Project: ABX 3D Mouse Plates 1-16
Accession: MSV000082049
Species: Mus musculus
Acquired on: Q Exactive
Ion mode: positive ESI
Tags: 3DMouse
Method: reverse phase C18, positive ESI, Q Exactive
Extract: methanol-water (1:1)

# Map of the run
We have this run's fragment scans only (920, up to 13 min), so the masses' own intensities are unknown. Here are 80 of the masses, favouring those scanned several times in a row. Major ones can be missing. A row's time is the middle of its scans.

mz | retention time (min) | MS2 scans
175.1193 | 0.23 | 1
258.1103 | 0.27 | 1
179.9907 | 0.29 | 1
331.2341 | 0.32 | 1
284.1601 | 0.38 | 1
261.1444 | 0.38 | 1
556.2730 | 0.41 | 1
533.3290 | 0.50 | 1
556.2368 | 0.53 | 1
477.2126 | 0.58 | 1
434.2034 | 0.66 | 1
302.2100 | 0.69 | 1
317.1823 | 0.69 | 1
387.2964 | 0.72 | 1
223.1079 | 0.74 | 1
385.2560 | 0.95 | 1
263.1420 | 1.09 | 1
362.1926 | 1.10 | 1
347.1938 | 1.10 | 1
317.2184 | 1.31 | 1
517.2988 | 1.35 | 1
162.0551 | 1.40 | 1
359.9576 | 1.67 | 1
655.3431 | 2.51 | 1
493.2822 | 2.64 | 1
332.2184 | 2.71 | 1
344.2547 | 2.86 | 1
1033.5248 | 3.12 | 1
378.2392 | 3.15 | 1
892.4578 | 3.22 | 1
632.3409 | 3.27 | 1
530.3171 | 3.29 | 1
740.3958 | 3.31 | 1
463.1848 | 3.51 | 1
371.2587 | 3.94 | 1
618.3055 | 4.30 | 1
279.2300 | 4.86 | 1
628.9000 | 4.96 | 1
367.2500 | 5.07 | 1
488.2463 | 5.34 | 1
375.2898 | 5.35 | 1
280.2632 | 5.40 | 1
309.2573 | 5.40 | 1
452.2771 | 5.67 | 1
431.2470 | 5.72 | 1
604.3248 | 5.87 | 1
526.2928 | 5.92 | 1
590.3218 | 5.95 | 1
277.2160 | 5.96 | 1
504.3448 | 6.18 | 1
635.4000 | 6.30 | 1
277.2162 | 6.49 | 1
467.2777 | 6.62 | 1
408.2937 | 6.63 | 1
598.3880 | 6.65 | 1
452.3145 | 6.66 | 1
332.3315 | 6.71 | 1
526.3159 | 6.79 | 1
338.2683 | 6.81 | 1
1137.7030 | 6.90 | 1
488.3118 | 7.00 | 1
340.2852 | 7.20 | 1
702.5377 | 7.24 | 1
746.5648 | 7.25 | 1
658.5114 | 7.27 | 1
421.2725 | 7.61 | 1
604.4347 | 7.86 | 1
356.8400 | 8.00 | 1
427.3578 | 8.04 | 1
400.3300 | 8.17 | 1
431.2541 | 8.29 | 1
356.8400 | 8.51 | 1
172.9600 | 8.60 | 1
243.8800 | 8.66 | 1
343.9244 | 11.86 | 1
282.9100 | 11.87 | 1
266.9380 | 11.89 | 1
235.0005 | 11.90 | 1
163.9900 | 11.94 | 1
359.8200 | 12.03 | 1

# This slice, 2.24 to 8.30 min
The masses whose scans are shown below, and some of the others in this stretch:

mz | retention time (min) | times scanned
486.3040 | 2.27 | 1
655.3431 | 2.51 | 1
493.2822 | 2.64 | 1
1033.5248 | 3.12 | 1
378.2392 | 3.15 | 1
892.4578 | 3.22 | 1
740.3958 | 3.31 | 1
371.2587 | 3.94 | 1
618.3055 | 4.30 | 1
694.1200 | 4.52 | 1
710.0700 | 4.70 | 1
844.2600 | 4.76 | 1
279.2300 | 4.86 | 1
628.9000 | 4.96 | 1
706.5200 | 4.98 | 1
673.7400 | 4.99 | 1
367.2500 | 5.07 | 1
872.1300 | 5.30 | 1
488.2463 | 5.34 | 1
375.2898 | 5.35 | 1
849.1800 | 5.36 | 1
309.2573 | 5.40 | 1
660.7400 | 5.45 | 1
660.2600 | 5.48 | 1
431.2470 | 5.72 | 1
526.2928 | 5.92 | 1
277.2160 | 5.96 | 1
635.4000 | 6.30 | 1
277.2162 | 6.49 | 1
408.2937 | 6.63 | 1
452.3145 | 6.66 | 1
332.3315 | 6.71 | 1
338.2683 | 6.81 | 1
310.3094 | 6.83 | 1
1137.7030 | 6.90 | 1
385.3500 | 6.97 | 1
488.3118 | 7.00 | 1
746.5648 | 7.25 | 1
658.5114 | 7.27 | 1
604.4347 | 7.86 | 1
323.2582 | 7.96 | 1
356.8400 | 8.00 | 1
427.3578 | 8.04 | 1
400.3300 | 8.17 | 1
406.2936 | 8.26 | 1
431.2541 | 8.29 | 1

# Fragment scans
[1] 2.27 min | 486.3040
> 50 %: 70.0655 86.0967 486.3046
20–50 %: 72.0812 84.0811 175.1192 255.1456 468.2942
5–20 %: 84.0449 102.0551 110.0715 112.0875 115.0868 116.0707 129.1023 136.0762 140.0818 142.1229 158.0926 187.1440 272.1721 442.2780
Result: Likely formula C21H39N7O6 ([M+H]+, ion C21H40N7O6+). (p = 0.98). Class: Polypeptides.
Assigned peaks: m/z 486.3046 C21H40N7O6+ (precursor) | m/z 468.2942 C21H38N7O5+ (loss of H2O) | m/z 442.2780 C19H36N7O5+ (loss of C2H4O) | m/z 272.1721 C11H22N5O3+ | m/z 255.1456 C11H19N4O3+ | m/z 187.1440 C9H19N2O2+ | m/z 175.1192 C6H15N4O2+ | m/z 158.0926 C6H12N3O2+ | m/z 142.1229 C8H16NO+ | m/z 140.0818 C6H10N3O+ | m/z 136.0762 C8H10NO+ | m/z 129.1023 C6H13N2O+ | m/z 116.0707 C5H10NO2+ | m/z 115.0868 C5H11N2O+ | m/z 112.0875 C5H10N3+ | m/z 110.0715 C5H8N3+ | m/z 102.0551 C4H8NO2+ | m/z 86.0967 C5H12N+ | m/z 84.0811 C5H10N+ | m/z 84.0449 C4H6NO+ | m/z 72.0812 C4H10N+ | m/z 70.0655 C4H8N+

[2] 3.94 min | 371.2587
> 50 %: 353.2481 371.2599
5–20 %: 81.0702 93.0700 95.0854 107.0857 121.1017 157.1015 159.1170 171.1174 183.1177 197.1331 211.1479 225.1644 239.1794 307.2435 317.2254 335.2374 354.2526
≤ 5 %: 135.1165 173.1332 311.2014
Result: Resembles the [M+H-H2O]+ spectrum of Deoxycholic acid (CC(CCC(=O)O)C1CCC2C3CCC4CC(O)CCC4(C)C3CC(O)C12C, m/z 375.2894); the precursor differs by -H4. That gives C24H35O3+. The scaffold is a hypothesis.
Assigned peaks: m/z 371.2599 C24H35O3+ (precursor) | m/z 353.2481 C24H33O2+ (loss of H2O) | m/z 335.2374 C24H31O+ (loss of 2 H2O) | m/z 307.2435 C23H31+ (loss of CH2O2 + H2O) | m/z 239.1794 C18H23+ | m/z 211.1479 C16H19+ | m/z 197.1331 C15H17+ | m/z 183.1177 C14H15+ | m/z 173.1332 C13H17+ | m/z 171.1174 C13H15+ | m/z 159.1170 C12H15+ | m/z 157.1015 C12H13+ | m/z 135.1165 C10H15+ | m/z 121.1017 C9H13+ | m/z 107.0857 C8H11+ | m/z 95.0854 C7H11+ | m/z 93.0700 C7H9+ | m/z 81.0702 C6H9+

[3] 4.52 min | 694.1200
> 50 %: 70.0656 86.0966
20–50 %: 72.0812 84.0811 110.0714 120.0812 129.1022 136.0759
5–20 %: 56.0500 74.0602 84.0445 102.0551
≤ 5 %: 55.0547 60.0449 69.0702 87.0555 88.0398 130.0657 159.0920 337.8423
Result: Fragments with one fitting formula: 136.0759 C8H10NO+, 129.1022 C6H13N2O+, 120.0812 C8H10N+, 110.0714 C5H8N3+, 102.0551 C4H8NO2+, 86.0966 C5H12N+, 84.0811 C5H10N+, 84.0445 C4H6NO+, 74.0602 C3H8NO+, 72.0812 C4H10N+, 70.0656 C4H8N+, 56.0500 C3H6N+. Possible markers: 136.0759 (tyrosine immonium), 120.0812 (phenylalanine immonium), 110.0714 (histidine immonium). Formula: undetermined. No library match.

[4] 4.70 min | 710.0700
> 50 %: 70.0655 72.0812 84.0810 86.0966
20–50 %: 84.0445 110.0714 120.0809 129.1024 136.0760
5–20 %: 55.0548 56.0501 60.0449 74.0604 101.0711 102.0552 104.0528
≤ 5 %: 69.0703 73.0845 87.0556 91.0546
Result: Fragments with one fitting formula: 136.0760 C8H10NO+, 129.1024 C6H13N2O+, 120.0809 C8H10N+, 110.0714 C5H8N3+, 102.0552 C4H8NO2+, 101.0711 C4H9N2O+, 86.0966 C5H12N+, 84.0810 C5H10N+, 84.0445 C4H6NO+, 74.0604 C3H8NO+, 72.0812 C4H10N+, 70.0655 C4H8N+, 60.0449 C2H6NO+, 56.0501 C3H6N+, 55.0548 C4H7+. Possible markers: 136.0760 (tyrosine immonium), 120.0809 (phenylalanine immonium), 110.0714 (histidine immonium). Formula: undetermined. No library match.

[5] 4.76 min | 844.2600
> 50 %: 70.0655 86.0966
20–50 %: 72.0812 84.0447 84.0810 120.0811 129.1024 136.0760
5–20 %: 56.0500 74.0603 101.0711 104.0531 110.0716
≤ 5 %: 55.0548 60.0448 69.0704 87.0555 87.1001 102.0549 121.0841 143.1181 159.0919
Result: Fragments with one fitting formula: 136.0760 C8H10NO+, 129.1024 C6H13N2O+, 120.0811 C8H10N+, 110.0716 C5H8N3+, 101.0711 C4H9N2O+, 86.0966 C5H12N+, 84.0810 C5H10N+, 84.0447 C4H6NO+, 74.0603 C3H8NO+, 72.0812 C4H10N+, 70.0655 C4H8N+, 56.0500 C3H6N+. Possible markers: 136.0760 (tyrosine immonium), 120.0811 (phenylalanine immonium), 110.0716 (histidine immonium). Formula: undetermined. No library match.

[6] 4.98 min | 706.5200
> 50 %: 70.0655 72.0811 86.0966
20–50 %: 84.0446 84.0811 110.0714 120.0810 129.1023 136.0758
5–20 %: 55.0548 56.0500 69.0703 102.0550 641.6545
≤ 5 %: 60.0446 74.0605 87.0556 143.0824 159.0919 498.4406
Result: Fragments with one fitting formula: 136.0758 C8H10NO+, 129.1023 C6H13N2O+, 120.0810 C8H10N+, 110.0714 C5H8N3+, 102.0550 C4H8NO2+, 86.0966 C5H12N+, 84.0811 C5H10N+, 84.0446 C4H6NO+, 72.0811 C4H10N+, 70.0655 C4H8N+, 69.0703 C5H9+, 56.0500 C3H6N+, 55.0548 C4H7+. Possible markers: 136.0758 (tyrosine immonium), 120.0810 (phenylalanine immonium), 110.0714 (histidine immonium). Formula: undetermined. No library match.

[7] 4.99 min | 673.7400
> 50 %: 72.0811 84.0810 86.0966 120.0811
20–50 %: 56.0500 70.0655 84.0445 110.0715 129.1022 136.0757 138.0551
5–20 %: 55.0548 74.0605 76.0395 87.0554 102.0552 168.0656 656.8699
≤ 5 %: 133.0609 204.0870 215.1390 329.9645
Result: Fragments with one fitting formula: 168.0656 C8H10NO3+, 138.0551 C7H8NO2+, 136.0757 C8H10NO+, 129.1022 C6H13N2O+, 120.0811 C8H10N+, 110.0715 C5H8N3+, 102.0552 C4H8NO2+, 87.0554 C3H7N2O+, 86.0966 C5H12N+, 84.0810 C5H10N+, 84.0445 C4H6NO+, 76.0395 C2H6NO2+, 74.0605 C3H8NO+, 72.0811 C4H10N+, 70.0655 C4H8N+, 56.0500 C3H6N+, 55.0548 C4H7+. Possible markers: 136.0757 (tyrosine immonium), 120.0811 (phenylalanine immonium), 110.0715 (histidine immonium). Formula: undetermined. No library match.

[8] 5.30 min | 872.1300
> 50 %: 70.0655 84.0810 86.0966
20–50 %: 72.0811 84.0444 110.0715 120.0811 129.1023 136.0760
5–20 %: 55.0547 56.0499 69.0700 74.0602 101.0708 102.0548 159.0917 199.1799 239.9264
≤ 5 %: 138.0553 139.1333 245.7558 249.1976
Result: Fragments with one fitting formula: 159.0917 C10H11N2+, 136.0760 C8H10NO+, 129.1023 C6H13N2O+, 120.0811 C8H10N+, 110.0715 C5H8N3+, 102.0548 C4H8NO2+, 101.0708 C4H9N2O+, 86.0966 C5H12N+, 84.0810 C5H10N+, 84.0444 C4H6NO+, 74.0602 C3H8NO+, 72.0811 C4H10N+, 70.0655 C4H8N+, 69.0700 C5H9+, 56.0499 C3H6N+, 55.0547 C4H7+. Possible markers: 136.0760 (tyrosine immonium), 120.0811 (phenylalanine immonium), 110.0715 (histidine immonium). Formula: undetermined. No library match.

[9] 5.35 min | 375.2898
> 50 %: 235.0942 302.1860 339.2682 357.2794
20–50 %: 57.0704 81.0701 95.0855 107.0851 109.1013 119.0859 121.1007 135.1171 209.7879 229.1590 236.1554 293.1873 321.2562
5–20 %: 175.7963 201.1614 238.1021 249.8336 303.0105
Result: Composition C24H39O3+; not identified further. (p = 0.97).
Assigned peaks: m/z 357.2794 C24H37O2+ (loss of H2O) | m/z 339.2682 C24H35O+ (loss of 2 H2O) | m/z 229.1590 C16H21O+ | m/z 135.1171 C10H15+ | m/z 121.1007 C9H13+ | m/z 119.0859 C9H11+ | m/z 109.1013 C8H13+ | m/z 107.0851 C8H11+ | m/z 95.0855 C7H11+ | m/z 81.0701 C6H9+ | m/z 57.0704 C4H9+

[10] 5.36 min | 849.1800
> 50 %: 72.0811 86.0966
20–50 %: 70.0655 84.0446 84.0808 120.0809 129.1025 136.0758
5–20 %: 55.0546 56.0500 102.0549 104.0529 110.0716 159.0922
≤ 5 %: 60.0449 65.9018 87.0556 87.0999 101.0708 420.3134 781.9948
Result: Fragments with one fitting formula: 159.0922 C10H11N2+, 136.0758 C8H10NO+, 129.1025 C6H13N2O+, 120.0809 C8H10N+, 110.0716 C5H8N3+, 102.0549 C4H8NO2+, 86.0966 C5H12N+, 84.0808 C5H10N+, 84.0446 C4H6NO+, 72.0811 C4H10N+, 70.0655 C4H8N+, 56.0500 C3H6N+, 55.0546 C4H7+. Possible markers: 136.0758 (tyrosine immonium), 120.0809 (phenylalanine immonium), 110.0716 (histidine immonium). Formula: undetermined. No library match.

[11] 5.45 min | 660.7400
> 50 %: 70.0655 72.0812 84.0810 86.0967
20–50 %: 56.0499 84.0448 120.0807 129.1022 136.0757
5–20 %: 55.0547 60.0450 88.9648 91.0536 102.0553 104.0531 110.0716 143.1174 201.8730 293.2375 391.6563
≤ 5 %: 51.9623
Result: Fragments with one fitting formula: 136.0757 C8H10NO+, 129.1022 C6H13N2O+, 120.0807 C8H10N+, 110.0716 C5H8N3+, 102.0553 C4H8NO2+, 86.0967 C5H12N+, 84.0810 C5H10N+, 84.0448 C4H6NO+, 72.0812 C4H10N+, 70.0655 C4H8N+, 60.0450 C2H6NO+, 56.0499 C3H6N+, 55.0547 C4H7+. Possible markers: 136.0757 (tyrosine immonium), 120.0807 (phenylalanine immonium), 86.0967 (leucine or isoleucine immonium). Ranked ion formulas (unconfirmed): C46H94N+, score 0.44. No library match.

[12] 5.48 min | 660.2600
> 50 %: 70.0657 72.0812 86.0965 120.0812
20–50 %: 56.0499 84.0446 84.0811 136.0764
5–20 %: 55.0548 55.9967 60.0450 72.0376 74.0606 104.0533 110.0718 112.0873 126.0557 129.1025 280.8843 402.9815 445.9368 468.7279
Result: Fragments with one fitting formula: 136.0764 C8H10NO+, 129.1025 C6H13N2O+, 126.0557 C6H8NO2+, 120.0812 C8H10N+, 112.0873 C5H10N3+, 110.0718 C5H8N3+, 86.0965 C5H12N+, 84.0811 C5H10N+, 84.0446 C4H6NO+, 74.0606 C3H8NO+, 72.0812 C4H10N+, 70.0657 C4H8N+, 60.0450 C2H6NO+, 56.0499 C3H6N+, 55.0548 C4H7+. Possible markers: 136.0764 (tyrosine immonium), 120.0812 (phenylalanine immonium), 86.0965 (leucine or isoleucine immonium). Formula: undetermined. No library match.

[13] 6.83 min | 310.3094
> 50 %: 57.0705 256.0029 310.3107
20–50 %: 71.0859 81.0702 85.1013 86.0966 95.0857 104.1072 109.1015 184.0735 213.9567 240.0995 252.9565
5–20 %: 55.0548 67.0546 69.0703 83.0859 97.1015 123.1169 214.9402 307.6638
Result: Tentative composition C20H40NO+. This scan alone may not settle the call. (p = 0.61).
Assigned peaks: m/z 310.3107 C20H40NO+ (precursor) | m/z 123.1169 C9H15+ | m/z 109.1015 C8H13+ | m/z 104.1072 C5H14NO+ | m/z 97.1015 C7H13+ | m/z 95.0857 C7H11+ | m/z 86.0966 C5H12N+ | m/z 85.1013 C6H13+ | m/z 83.0859 C6H11+ | m/z 81.0702 C6H9+ | m/z 71.0859 C5H11+ | m/z 69.0703 C5H9+ | m/z 67.0546 C5H7+ | m/z 57.0705 C4H9+ | m/z 55.0548 C4H7+

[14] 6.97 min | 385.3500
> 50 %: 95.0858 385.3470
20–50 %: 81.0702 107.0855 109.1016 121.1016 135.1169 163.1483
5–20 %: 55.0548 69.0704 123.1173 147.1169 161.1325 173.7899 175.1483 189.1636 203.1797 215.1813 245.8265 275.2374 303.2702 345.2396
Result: Fragments with one fitting formula: 163.1483 C12H19+, 161.1325 C12H17+, 147.1169 C11H15+, 135.1169 C10H15+, 123.1173 C9H15+, 121.1016 C9H13+, 109.1016 C8H13+, 107.0855 C8H11+, 95.0858 C7H11+, 81.0702 C6H9+, 69.0704 C5H9+, 55.0548 C4H7+. Formula: undetermined. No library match.

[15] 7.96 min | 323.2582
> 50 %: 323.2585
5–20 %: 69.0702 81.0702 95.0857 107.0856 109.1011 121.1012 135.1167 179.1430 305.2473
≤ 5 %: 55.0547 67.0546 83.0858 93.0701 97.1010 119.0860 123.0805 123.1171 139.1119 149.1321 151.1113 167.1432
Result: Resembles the [M+H-H2O]+ spectrum of FA 18:1 (m/z 265.2526); the precursor differs by +C2H2O2. That gives C20H35O3+. The formula is firmer than the structure.
Assigned peaks: m/z 323.2585 C20H35O3+ (precursor) | m/z 305.2473 C20H33O2+ (loss of H2O) | m/z 149.1321 C11H17+ | m/z 139.1119 C9H15O+ | m/z 135.1167 C10H15+ | m/z 123.1171 C9H15+ | m/z 121.1012 C9H13+ | m/z 109.1011 C8H13+ | m/z 107.0856 C8H11+ | m/z 97.1010 C7H13+ | m/z 95.0857 C7H11+ | m/z 93.0701 C7H9+ | m/z 83.0858 C6H11+ | m/z 81.0702 C6H9+ | m/z 69.0702 C5H9+ | m/z 67.0546 C5H7+ | m/z 55.0547 C4H7+

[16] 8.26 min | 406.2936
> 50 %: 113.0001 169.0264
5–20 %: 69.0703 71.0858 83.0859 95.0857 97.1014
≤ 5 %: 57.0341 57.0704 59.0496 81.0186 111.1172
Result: Fragments with one fitting formula: 97.1014 C7H13+, 95.0857 C7H11+, 83.0859 C6H11+, 71.0858 C5H11+, 69.0703 C5H9+. Formula: undetermined. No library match.

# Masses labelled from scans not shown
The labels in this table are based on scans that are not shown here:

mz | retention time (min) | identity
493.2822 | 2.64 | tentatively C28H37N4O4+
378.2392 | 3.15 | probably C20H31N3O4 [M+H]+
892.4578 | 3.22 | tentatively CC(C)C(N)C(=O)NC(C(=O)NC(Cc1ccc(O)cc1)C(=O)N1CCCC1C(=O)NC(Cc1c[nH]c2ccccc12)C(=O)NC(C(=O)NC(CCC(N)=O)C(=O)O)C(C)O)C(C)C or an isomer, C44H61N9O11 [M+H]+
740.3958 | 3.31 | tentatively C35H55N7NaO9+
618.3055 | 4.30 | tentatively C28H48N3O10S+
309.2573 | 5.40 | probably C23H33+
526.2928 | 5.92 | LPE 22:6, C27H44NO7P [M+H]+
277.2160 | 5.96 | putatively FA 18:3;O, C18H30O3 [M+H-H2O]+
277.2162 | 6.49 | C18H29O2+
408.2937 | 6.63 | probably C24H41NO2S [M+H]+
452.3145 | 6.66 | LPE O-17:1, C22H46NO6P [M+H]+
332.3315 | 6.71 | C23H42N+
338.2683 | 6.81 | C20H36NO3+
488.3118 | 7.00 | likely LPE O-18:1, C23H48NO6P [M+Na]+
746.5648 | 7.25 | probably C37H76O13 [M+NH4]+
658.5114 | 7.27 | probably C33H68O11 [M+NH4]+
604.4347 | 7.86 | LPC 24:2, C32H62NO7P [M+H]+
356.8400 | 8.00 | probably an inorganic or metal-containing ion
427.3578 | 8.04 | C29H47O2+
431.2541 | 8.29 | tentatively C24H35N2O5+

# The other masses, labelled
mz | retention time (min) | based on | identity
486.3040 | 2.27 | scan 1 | probably C21H39N7O6 [M+H]+
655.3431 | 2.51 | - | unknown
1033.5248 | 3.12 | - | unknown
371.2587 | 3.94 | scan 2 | C24H35O3+
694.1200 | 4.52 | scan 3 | unknown
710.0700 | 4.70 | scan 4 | unknown
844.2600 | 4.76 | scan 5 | unknown
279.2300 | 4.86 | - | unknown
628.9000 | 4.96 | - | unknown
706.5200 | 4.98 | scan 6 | unknown
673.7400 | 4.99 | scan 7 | unknown
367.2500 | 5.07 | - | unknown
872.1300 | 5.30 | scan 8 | unknown
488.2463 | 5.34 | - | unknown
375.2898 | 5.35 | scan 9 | C24H39O3+
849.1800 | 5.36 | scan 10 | unknown
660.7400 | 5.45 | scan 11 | unknown
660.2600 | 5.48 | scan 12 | unknown
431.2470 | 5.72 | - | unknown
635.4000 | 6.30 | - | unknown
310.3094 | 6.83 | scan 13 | tentatively C20H40NO+
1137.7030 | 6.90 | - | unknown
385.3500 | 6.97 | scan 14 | unknown
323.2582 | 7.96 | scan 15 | C20H35O3+
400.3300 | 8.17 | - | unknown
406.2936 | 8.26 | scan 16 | unknown